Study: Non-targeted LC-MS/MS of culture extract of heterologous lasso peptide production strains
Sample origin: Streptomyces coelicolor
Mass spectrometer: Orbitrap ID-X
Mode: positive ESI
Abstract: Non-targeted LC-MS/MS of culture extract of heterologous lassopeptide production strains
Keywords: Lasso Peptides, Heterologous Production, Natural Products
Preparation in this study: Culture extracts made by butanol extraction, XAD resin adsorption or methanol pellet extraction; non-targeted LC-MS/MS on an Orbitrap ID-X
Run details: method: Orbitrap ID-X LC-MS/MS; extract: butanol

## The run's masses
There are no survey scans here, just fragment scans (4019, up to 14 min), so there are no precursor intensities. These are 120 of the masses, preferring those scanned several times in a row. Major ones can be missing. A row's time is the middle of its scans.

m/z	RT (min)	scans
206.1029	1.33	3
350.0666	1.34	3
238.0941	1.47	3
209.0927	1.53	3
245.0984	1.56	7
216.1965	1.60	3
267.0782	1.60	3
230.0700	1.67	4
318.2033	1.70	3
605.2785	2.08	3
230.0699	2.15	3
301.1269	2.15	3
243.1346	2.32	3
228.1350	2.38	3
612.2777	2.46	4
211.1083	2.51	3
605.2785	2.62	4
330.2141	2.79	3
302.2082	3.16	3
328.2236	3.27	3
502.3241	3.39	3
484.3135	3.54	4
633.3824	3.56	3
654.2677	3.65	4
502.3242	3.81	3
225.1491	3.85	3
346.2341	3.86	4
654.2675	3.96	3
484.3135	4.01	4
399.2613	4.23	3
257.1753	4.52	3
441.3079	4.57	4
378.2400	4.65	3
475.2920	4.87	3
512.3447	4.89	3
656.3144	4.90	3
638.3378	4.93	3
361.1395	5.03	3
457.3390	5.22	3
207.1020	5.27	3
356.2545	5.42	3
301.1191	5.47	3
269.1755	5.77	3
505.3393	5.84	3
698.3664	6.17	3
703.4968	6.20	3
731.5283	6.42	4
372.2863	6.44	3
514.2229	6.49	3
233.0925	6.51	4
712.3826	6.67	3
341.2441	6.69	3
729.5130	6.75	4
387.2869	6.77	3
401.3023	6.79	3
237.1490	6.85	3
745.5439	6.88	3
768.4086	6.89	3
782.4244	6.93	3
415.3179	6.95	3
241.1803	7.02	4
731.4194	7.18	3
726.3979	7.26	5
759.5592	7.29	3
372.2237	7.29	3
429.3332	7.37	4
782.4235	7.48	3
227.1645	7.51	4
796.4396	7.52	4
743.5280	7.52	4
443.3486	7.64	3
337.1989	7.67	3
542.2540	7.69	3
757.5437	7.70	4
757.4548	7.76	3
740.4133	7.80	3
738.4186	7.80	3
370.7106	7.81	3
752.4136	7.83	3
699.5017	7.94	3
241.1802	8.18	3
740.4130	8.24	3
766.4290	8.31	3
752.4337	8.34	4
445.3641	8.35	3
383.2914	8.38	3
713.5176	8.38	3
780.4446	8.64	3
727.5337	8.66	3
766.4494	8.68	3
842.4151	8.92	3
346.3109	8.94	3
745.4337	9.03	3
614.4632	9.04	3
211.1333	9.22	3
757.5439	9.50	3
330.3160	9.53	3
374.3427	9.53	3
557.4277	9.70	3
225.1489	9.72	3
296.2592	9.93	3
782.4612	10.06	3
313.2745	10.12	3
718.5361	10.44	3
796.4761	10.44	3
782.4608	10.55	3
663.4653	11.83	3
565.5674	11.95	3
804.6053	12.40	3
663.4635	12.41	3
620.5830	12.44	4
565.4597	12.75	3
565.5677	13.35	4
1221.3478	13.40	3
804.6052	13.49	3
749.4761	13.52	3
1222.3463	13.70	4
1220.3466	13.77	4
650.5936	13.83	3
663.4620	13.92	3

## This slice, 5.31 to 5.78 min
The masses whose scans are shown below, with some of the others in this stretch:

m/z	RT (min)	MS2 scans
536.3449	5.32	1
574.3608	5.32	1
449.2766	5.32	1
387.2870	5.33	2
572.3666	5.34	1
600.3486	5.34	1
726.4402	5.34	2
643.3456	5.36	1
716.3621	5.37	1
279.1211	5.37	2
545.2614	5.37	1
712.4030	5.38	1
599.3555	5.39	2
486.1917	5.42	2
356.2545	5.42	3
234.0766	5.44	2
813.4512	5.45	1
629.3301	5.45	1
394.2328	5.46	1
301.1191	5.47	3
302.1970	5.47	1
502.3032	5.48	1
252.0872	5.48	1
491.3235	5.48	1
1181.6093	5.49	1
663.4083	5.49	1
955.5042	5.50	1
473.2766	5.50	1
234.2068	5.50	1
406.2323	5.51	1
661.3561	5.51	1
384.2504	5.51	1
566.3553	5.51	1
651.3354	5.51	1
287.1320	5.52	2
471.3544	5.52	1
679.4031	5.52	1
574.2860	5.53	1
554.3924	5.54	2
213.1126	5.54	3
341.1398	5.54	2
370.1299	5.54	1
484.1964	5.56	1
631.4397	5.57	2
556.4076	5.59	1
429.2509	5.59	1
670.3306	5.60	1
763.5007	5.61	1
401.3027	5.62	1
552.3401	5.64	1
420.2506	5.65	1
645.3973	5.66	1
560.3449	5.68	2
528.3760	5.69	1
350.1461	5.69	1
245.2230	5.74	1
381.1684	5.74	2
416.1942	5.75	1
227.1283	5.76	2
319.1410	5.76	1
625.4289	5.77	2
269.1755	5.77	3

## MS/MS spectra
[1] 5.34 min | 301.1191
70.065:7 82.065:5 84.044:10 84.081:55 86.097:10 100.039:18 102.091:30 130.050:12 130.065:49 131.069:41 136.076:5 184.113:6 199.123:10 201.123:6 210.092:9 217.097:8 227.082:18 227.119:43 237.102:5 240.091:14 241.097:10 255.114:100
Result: Ion C16H17N2O4+, likely [M+H]+ of C16H16N2O4; structure open.
Annotated peaks: 255.114 C15H15N2O2+ (loss of CH2O2); 241.097 C14H13N2O2+ (loss of C2H4O2); 237.102 C15H13N2O+ (loss of CH2O2 + H2O); 227.119 C14H15N2O+ (loss of C2H2O3); 227.082 C13H11N2O2+ (loss of C3H6O2); 217.097 C12H13N2O2+ (loss of C4H4O2); 210.092 C14H12NO+ (loss of C2H5NO3); 199.123 C13H15N2+; 136.076 C8H10NO+; 130.065 C9H8N+; 130.050 C5H8NO3+; 100.039 C4H6NO2+; 84.081 C5H10N+; 84.044 C4H6NO+; 82.065 C5H8N+; 70.065 C4H8N+

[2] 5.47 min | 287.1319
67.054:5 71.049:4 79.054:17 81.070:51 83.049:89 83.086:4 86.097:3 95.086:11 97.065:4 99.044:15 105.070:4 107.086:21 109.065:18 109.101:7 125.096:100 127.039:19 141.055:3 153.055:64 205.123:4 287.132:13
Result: Formula candidates: C14H23O4S+ 0.86. If C14H23O4S+: peaks explained: 153.055 C8H9O3+, 127.039 C6H7O3+, 125.096 C8H13O+, 109.101 C8H13+, 109.065 C7H9O+, 107.086 C8H11+, 99.044 C5H7O2+, 95.086 C7H11+, 83.049 C5H7O+, 81.070 C6H9+, 79.054 C6H7+, 71.049 C4H7O+, 67.054 C5H7+. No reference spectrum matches.

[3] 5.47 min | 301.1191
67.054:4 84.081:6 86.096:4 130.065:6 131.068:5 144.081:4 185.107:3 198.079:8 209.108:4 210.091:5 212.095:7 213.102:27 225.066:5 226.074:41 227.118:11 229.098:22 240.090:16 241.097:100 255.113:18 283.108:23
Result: Ion C16H17N2O4+, likely [M+H]+ of C16H16N2O4; structure open.
Annotated peaks: 283.108 C16H15N2O3+ (loss of H2O); 255.113 C15H15N2O2+ (loss of CH2O2); 241.097 C14H13N2O2+ (loss of C2H4O2); 240.090 C14H12N2O2+•; 229.098 C13H13N2O2+ (loss of C3H4O2); 227.118 C14H15N2O+ (loss of C2H2O3); 226.074 C13H10N2O2+•; 225.066 C13H9N2O2+ (loss of C3H8O2); 213.102 C13H13N2O+ (loss of C3H4O3); 210.091 C14H12NO+ (loss of C2H5NO3); 209.108 C14H13N2+ (loss of C2H4O4); 130.065 C9H8N+; 84.081 C5H10N+

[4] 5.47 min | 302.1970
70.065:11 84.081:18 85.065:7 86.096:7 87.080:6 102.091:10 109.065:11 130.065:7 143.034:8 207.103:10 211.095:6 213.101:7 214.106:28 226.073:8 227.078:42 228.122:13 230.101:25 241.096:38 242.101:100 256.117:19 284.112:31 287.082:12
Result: Small ions: 143.034 C6H7O4+, 109.065 C7H9O+, 102.091 C5H12NO+, 86.096 C5H12N+, 84.081 C5H10N+, 70.065 C4H8N+. Possible markers: 84.081 (lysine or pipecolate immonium). No formula scored well. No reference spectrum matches.

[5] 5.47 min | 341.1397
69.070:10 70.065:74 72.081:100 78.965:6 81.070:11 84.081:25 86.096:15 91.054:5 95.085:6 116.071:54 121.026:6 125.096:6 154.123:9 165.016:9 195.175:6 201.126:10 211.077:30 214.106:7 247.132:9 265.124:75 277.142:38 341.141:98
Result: Small ions: 154.123 C9H16NO+, 125.096 C8H13O+, 116.071 C5H10NO2+, 95.085 C7H11+, 91.054 C7H7+, 86.096 C5H12N+, 84.081 C5H10N+, 81.070 C6H9+, 72.081 C4H10N+, 70.065 C4H8N+, 69.070 C5H9+. Possible markers: 84.081 (lysine or pipecolate immonium), 70.065 (proline immonium). No formula scored well. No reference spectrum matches.

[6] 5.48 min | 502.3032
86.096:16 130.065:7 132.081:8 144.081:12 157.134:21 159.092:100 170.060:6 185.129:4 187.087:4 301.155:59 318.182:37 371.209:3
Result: Ion C26H40N5O5+, likely [M+H]+ of C26H39N5O5; structure open. Class: Polypeptides.
Annotated peaks: 318.182 C17H24N3O3+; 301.155 C17H21N2O3+; 170.060 C11H8NO+; 159.092 C10H11N2+; 157.134 C8H17N2O+; 144.081 C10H10N+; 132.081 C9H10N+; 130.065 C9H8N+; 86.096 C5H12N+

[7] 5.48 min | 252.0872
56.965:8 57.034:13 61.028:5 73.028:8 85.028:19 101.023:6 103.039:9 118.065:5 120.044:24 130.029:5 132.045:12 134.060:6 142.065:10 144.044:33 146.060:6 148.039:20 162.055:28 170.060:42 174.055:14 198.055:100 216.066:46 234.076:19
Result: Ion formula C12H14NO5+; adduct and structure open.
Candidates for C12H15NO6 [M+H-H2O]+, with the chance of each: 2-(2,3,4,5-tetrahydroxypent-1-enylamino)benzoic acid, O=C(O)c1ccccc1NC=C(O)C(O)C(O)CO, p=47%; other, p=53%
Annotated peaks: 234.076 C12H12NO4+ (loss of H2O); 216.066 C12H10NO3+ (loss of 2 H2O); 198.055 C12H8NO2+ (loss of 3 H2O); 174.055 C10H8NO2+ (loss of C2H6O3); 170.060 C11H8NO+; 162.055 C9H8NO2+ (loss of C3H6O3); 148.039 C8H6NO2+; 146.060 C9H8NO+; 144.044 C9H6NO+; 142.065 C10H8N+; 134.060 C8H8NO+; 132.045 C8H6NO+; 120.044 C7H6NO+; 118.065 C8H8N+; 103.039 C4H7O3+; 101.023 C4H5O3+; 85.028 C4H5O2+; 73.028 C3H5O2+; 61.028 C2H5O2+; 57.034 C3H5O+

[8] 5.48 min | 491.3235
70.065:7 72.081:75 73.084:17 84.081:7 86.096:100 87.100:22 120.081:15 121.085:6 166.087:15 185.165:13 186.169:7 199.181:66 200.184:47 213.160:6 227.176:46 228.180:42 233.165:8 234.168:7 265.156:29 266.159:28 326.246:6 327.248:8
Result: Ion C26H43N4O5+, likely [M+H]+ of C26H42N4O5; structure open. Class: Polypeptides.
Candidates for C26H42N4O5 [M+H]+, with the chance of each: CC(C)CC(N)C(=O)NC(CC(C)C)C(=O)NC(C(=O)NC(Cc1ccccc1)C(=O)O)C(C)C, p=12%; CCC(C)C(NC(=O)C(N)CC(C)C)C(=O)NC(C(=O)NC(Cc1ccccc1)C(=O)O)C(C)C (in silico), p=3%; other, p=85%
Annotated peaks: 233.165 C14H21N2O+; 227.176 C12H23N2O2+; 213.160 C11H21N2O2+; 199.181 C11H23N2O+; 185.165 C10H21N2O+; 166.087 C9H12NO2+; 120.081 C8H10N+; 86.096 C5H12N+; 84.081 C5H10N+; 72.081 C4H10N+; 70.065 C4H8N+

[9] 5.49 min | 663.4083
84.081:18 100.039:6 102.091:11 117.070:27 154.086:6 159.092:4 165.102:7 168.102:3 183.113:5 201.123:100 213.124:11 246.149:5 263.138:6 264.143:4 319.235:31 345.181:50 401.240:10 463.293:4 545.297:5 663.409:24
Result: Small ions: 165.102 C9H13N2O+, 117.070 C9H9+, 100.039 C4H6NO2+, 84.081 C5H10N+. Possible markers: 84.081 (lysine or pipecolate immonium). No formula scored well. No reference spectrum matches.

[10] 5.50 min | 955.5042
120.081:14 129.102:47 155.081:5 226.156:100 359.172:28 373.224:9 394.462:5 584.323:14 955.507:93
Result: Small ions: 129.102 C6H13N2O+, 120.081 C8H10N+. No formula scored well. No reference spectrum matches.

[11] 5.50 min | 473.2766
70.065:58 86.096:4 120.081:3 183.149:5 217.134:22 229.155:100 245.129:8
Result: Ion formula C25H37N4O5+; adduct and structure open. Class: Polypeptides.
Annotated peaks: 245.129 C14H17N2O2+; 229.155 C11H21N2O3+; 217.134 C13H17N2O+; 183.149 C10H19N2O+; 86.096 C5H12N+; 70.065 C4H8N+

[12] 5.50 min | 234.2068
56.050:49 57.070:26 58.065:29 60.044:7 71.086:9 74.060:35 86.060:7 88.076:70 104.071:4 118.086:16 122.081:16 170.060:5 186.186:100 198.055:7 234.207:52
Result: Ion formula C12H28NO3+; adduct and structure open. Class: Organonitrogen compounds.
Annotated peaks: 234.207 C12H28NO3+ precursor; 186.186 C11H24NO+ (loss of CH4O2); 122.081 C4H12NO3+; 118.086 C5H12NO2+; 88.076 C4H10NO+; 86.060 C4H8NO+; 74.060 C3H8NO+; 71.086 C5H11+; 60.044 C2H6NO+; 58.065 C3H8N+; 57.070 C4H9+; 56.050 C3H6N+

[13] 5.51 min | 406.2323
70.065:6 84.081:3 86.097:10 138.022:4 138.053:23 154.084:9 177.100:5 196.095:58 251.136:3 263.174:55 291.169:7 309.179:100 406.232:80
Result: Ion C19H33N3NaO5+, likely [M+Na]+ of C19H33N3O5; structure open. Class: Carboxylic acids and derivatives.
Annotated peaks: 406.232 C19H33N3NaO5+ precursor; 309.179 C14H26N2NaO4+ (loss of C5H7NO); 291.169 C14H24N2NaO3+; 263.174 C13H24N2NaO2+; 196.095 C8H15NNaO3+; 177.100 C8H14N2NaO+; 154.084 C6H13NNaO2+; 138.053 C5H9NNaO2+; 86.097 C5H12N+; 70.065 C4H8N+

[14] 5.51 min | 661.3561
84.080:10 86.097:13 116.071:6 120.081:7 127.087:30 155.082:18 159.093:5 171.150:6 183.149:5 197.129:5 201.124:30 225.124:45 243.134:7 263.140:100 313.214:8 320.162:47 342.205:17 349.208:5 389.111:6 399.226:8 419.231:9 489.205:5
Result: Small ions: 171.150 C9H19N2O+, 155.082 C7H11N2O2+, 127.087 C6H11N2O+, 120.081 C8H10N+, 116.071 C5H10NO2+, 86.097 C5H12N+, 84.080 C5H10N+. No formula scored well. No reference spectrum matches.

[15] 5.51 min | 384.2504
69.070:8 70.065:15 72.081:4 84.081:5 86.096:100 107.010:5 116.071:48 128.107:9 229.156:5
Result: Appears at about the same time as scan 13, and the two masses fit one molecule, C19H33N3O5, as [M+Na]+ there and [M+H]+ here. The ion is then C19H34N3O5+.
Candidates for C19H33N3O5 [M+H]+, with the chance of each: CCC(C)C(NC(C)=O)C(=O)NC(C(=O)N1CCCC1C(=O)O)C(C)CC (in silico), p=6%; CCC(C)C(NC(C)=O)C(=O)NC(CC(C)C)C(=O)N1CCCC1C(=O)O (in silico), p=5%; other, p=89%
Annotated peaks: 128.107 C7H14NO+; 116.071 C5H10NO2+; 86.096 C5H12N+; 84.081 C5H10N+; 72.081 C4H10N+; 70.065 C4H8N+; 69.070 C5H9+

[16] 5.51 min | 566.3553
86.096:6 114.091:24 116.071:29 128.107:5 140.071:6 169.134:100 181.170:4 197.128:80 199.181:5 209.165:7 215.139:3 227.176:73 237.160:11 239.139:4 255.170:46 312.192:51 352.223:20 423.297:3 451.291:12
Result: Ion C28H48N5O7+, likely [M+H]+ of C28H47N5O7; structure open. Class: Polypeptides.
Annotated peaks: 451.291 C23H39N4O5+; 352.223 C18H30N3O4+; 312.192 C15H26N3O4+; 255.170 C13H23N2O3+; 237.160 C13H21N2O2+; 227.176 C12H23N2O2+; 209.165 C12H21N2O+; 199.181 C11H23N2O+; 197.128 C10H17N2O2+; 181.170 C11H21N2+; 169.134 C9H17N2O+; 140.071 C7H10NO2+; 128.107 C7H14NO+; 116.071 C5H10NO2+; 114.091 C6H12NO+; 86.096 C5H12N+

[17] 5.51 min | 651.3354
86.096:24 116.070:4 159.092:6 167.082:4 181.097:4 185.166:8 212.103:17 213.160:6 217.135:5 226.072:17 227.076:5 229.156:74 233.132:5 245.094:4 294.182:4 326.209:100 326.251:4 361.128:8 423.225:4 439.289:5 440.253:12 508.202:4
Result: Ion C30H47N6O10+, likely [M+H]+ of C30H46N6O10; structure open. A better scan would help confirm this.
Annotated peaks: 361.128 C19H21O7+; 294.182 C15H24N3O3+; 233.132 C18H17+; 229.156 C11H21N2O3+; 217.135 C13H17N2O+; 213.160 C11H21N2O2+; 212.103 C9H14N3O3+; 185.166 C10H21N2O+; 181.097 C9H13N2O2+; 159.092 C10H11N2+; 86.096 C5H12N+

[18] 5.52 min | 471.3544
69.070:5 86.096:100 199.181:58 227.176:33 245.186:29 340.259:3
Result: Ion C24H47N4O5+, likely [M+H]+ of C24H46N4O5; structure open.
Annotated peaks: 245.186 C12H25N2O3+; 227.176 C12H23N2O2+; 199.181 C11H23N2O+; 86.096 C5H12N+; 69.070 C5H9+

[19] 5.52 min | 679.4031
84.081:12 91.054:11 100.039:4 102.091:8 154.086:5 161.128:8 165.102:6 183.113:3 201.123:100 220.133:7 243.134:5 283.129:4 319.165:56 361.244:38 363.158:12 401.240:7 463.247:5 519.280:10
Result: Ion C33H55N6O9+, likely [M+H]+ of C33H54N6O9; structure open. Class: Benzene and substituted derivatives.
Candidates for C33H54N6O9 [M+H]+, with the chance of each: CC(=O)N(O)CCCCCNC(=O)CCC(=O)N(O)CCCCCNC(=O)CCC(=O)N(O)CCCCCNC(=O)Cc1ccccc1, p=23%; CC(=O)NCCCCCN(O)C(=O)CCC(=O)NCCCCCN(O)C(=O)CCC(=O)NCCCCCN(O)C(=O)Cc1ccccc1 (in silico), p=3%; other, p=74%
Annotated peaks: 401.240 C18H33N4O6+; 363.158 C23H23O4+; 361.244 C16H33N4O5+; 319.165 C17H23N2O4+; 283.129 C13H19N2O5+; 243.134 C11H19N2O4+; 220.133 C13H18NO2+; 201.123 C9H17N2O3+; 165.102 C9H13N2O+; 161.128 C7H17N2O2+; 154.086 C8H12NO2+; 102.091 C5H12NO+; 100.039 C4H6NO2+; 91.054 C7H7+; 84.081 C5H10N+

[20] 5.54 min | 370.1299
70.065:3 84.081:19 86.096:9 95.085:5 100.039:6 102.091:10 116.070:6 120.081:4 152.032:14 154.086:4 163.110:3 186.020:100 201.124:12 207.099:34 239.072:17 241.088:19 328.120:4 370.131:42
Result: Ion C15H25NNaO6S+, likely [M+Na]+ of C15H25NO6S; structure open. Class: Carboxylic acids and derivatives.
Annotated peaks: 370.131 C15H25NNaO6S+ precursor; 328.120 C13H23NNaO5S+ (loss of C2H2O); 241.088 C10H18NaO3S+; 239.072 C10H16NaO3S+; 207.099 C10H16NaO3+; 186.020 C5H9NNaO3S+; 152.032 C5H7NNaO3+; 116.070 C5H10NO2+; 102.091 C5H12NO+; 100.039 C4H6NO2+; 95.085 C7H11+; 86.096 C5H12N+; 84.081 C5H10N+

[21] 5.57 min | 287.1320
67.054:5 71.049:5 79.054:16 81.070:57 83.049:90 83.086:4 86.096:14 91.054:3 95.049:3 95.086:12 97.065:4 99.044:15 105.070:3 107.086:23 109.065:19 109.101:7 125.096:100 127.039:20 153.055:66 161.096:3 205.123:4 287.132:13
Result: Small ions: 153.055 C8H9O3+, 127.039 C6H7O3+, 125.096 C8H13O+, 109.101 C8H13+, 109.065 C7H9O+, 107.086 C8H11+, 99.044 C5H7O2+, 95.086 C7H11+, 86.096 C5H12N+, 83.049 C5H7O+, 81.070 C6H9+, 79.054 C6H7+. No formula scored well. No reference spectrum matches.

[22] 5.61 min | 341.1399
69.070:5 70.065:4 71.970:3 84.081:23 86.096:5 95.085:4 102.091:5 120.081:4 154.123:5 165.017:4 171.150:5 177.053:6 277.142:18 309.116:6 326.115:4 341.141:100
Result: Small ions: 154.123 C9H16NO+, 120.081 C8H10N+, 95.085 C7H11+, 86.096 C5H12N+, 84.081 C5H10N+, 70.065 C4H8N+, 69.070 C5H9+. Possible markers: 120.081 (phenylalanine immonium), 86.096 (leucine or isoleucine immonium), 84.081 (lysine or pipecolate immonium). No formula scored well. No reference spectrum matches.

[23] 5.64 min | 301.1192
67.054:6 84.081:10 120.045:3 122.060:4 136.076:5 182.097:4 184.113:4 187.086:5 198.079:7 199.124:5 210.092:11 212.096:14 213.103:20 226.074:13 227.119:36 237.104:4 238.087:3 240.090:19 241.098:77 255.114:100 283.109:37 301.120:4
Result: Ion C16H17N2O4+, likely [M+H]+ of C16H16N2O4; structure open.
Annotated peaks: 301.120 C16H17N2O4+ precursor; 255.114 C15H15N2O2+ (loss of CH2O2); 241.098 C14H13N2O2+ (loss of C2H4O2); 240.090 C14H12N2O2+•; 227.119 C14H15N2O+ (loss of C2H2O3); 226.074 C13H10N2O2+•; 213.103 C13H13N2O+ (loss of C3H4O3); 212.096 C13H12N2O+•; 210.092 C14H12NO+ (loss of C2H5NO3); 199.124 C13H15N2+; 187.086 C11H11N2O+; 184.113 C13H14N+; 136.076 C8H10NO+; 84.081 C5H10N+; 67.054 C5H7+

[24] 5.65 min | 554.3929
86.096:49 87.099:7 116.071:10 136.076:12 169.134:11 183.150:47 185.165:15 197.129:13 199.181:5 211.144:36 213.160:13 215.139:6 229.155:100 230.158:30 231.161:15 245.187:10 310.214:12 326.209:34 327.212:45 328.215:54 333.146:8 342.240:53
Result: Ion C28H52N5O6+, likely [M+H]+ of C28H51N5O6; structure open.
Annotated peaks: 342.240 C17H32N3O4+; 310.214 C18H30O4+•; 245.187 C12H25N2O3+; 229.155 C11H21N2O3+; 215.139 C10H19N2O3+; 213.160 C11H21N2O2+; 211.144 C11H19N2O2+; 199.181 C11H23N2O+; 197.129 C10H17N2O2+; 185.165 C10H21N2O+; 183.150 C10H19N2O+; 169.134 C9H17N2O+; 136.076 C8H10NO+; 116.071 C5H10NO2+; 86.096 C5H12N+

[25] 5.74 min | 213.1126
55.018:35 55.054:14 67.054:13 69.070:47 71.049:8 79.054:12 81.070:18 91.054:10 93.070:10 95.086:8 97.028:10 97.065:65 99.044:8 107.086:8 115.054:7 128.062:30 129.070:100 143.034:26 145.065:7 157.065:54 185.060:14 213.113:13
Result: Ion formula C11H17O4+; adduct and structure open.
Annotated peaks: 213.113 C11H17O4+ precursor; 145.065 C10H9O+; 143.034 C6H7O4+ (loss of C5H10); 129.070 C10H9+; 128.062 C10H8+•; 115.054 C9H7+; 107.086 C8H11+; 99.044 C5H7O2+; 97.065 C6H9O+; 97.028 C5H5O2+; 95.086 C7H11+; 93.070 C7H9+; 91.054 C7H7+; 81.070 C6H9+; 79.054 C6H7+; 71.049 C4H7O+; 69.070 C5H9+; 67.054 C5H7+; 55.054 C4H7+; 55.018 C3H3O+

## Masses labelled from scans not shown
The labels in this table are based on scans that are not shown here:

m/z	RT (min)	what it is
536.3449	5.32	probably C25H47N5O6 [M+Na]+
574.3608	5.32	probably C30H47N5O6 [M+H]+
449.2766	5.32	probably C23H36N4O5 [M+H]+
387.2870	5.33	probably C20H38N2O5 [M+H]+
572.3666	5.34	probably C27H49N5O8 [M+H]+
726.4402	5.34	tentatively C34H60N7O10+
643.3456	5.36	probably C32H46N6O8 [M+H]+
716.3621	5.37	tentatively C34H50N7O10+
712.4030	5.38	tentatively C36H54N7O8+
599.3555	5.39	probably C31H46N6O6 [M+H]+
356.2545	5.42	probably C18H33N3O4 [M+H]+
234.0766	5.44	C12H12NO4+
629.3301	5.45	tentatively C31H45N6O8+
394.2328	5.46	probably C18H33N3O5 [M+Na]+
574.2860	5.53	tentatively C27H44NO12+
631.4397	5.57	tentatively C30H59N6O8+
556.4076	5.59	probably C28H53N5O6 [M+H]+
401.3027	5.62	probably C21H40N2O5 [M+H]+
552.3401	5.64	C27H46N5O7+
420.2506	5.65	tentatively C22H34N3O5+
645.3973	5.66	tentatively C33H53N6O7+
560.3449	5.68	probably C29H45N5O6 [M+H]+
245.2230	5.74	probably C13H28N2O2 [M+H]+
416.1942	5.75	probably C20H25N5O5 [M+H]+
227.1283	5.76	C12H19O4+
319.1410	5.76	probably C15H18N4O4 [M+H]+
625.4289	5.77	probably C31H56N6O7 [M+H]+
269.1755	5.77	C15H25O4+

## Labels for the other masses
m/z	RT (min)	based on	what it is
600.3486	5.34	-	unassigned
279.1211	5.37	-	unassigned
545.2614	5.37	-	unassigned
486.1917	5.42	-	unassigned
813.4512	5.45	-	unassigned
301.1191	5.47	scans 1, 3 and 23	probably C16H16N2O4 [M+H]+
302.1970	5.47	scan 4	unassigned
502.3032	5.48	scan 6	probably C26H39N5O5 [M+H]+
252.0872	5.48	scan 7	C12H14NO5+
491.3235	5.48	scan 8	probably C26H42N4O5 [M+H]+
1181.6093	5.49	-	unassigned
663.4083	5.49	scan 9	unassigned
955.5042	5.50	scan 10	unassigned
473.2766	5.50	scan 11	C25H37N4O5+
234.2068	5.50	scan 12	C12H28NO3+
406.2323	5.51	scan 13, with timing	probably [M+Na]+ of the molecule that gives 384.2504 (C19H33N3O5)
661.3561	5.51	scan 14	unassigned
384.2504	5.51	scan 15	probably C19H33N3O5 [M+H]+
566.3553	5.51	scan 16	probably C28H47N5O7 [M+H]+
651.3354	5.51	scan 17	probably C30H46N6O10 [M+H]+
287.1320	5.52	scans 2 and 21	unassigned
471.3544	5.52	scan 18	probably C24H46N4O5 [M+H]+
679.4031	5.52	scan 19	probably C33H54N6O9 [M+H]+
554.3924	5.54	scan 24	probably C28H51N5O6 [M+H]+
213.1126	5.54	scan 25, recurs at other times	C11H17O4+ (perhaps background, or a peak's tail)
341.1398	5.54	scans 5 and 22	unassigned
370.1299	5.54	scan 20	probably C15H25NO6S [M+Na]+
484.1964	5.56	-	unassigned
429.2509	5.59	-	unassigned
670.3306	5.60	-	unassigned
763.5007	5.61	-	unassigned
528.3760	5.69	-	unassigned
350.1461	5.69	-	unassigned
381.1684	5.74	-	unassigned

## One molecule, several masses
- At 5.51 min, 2 masses probably come from one molecule, C19H33N3O5: 384.2504 [M+H]+ and 406.2323 [M+Na]+.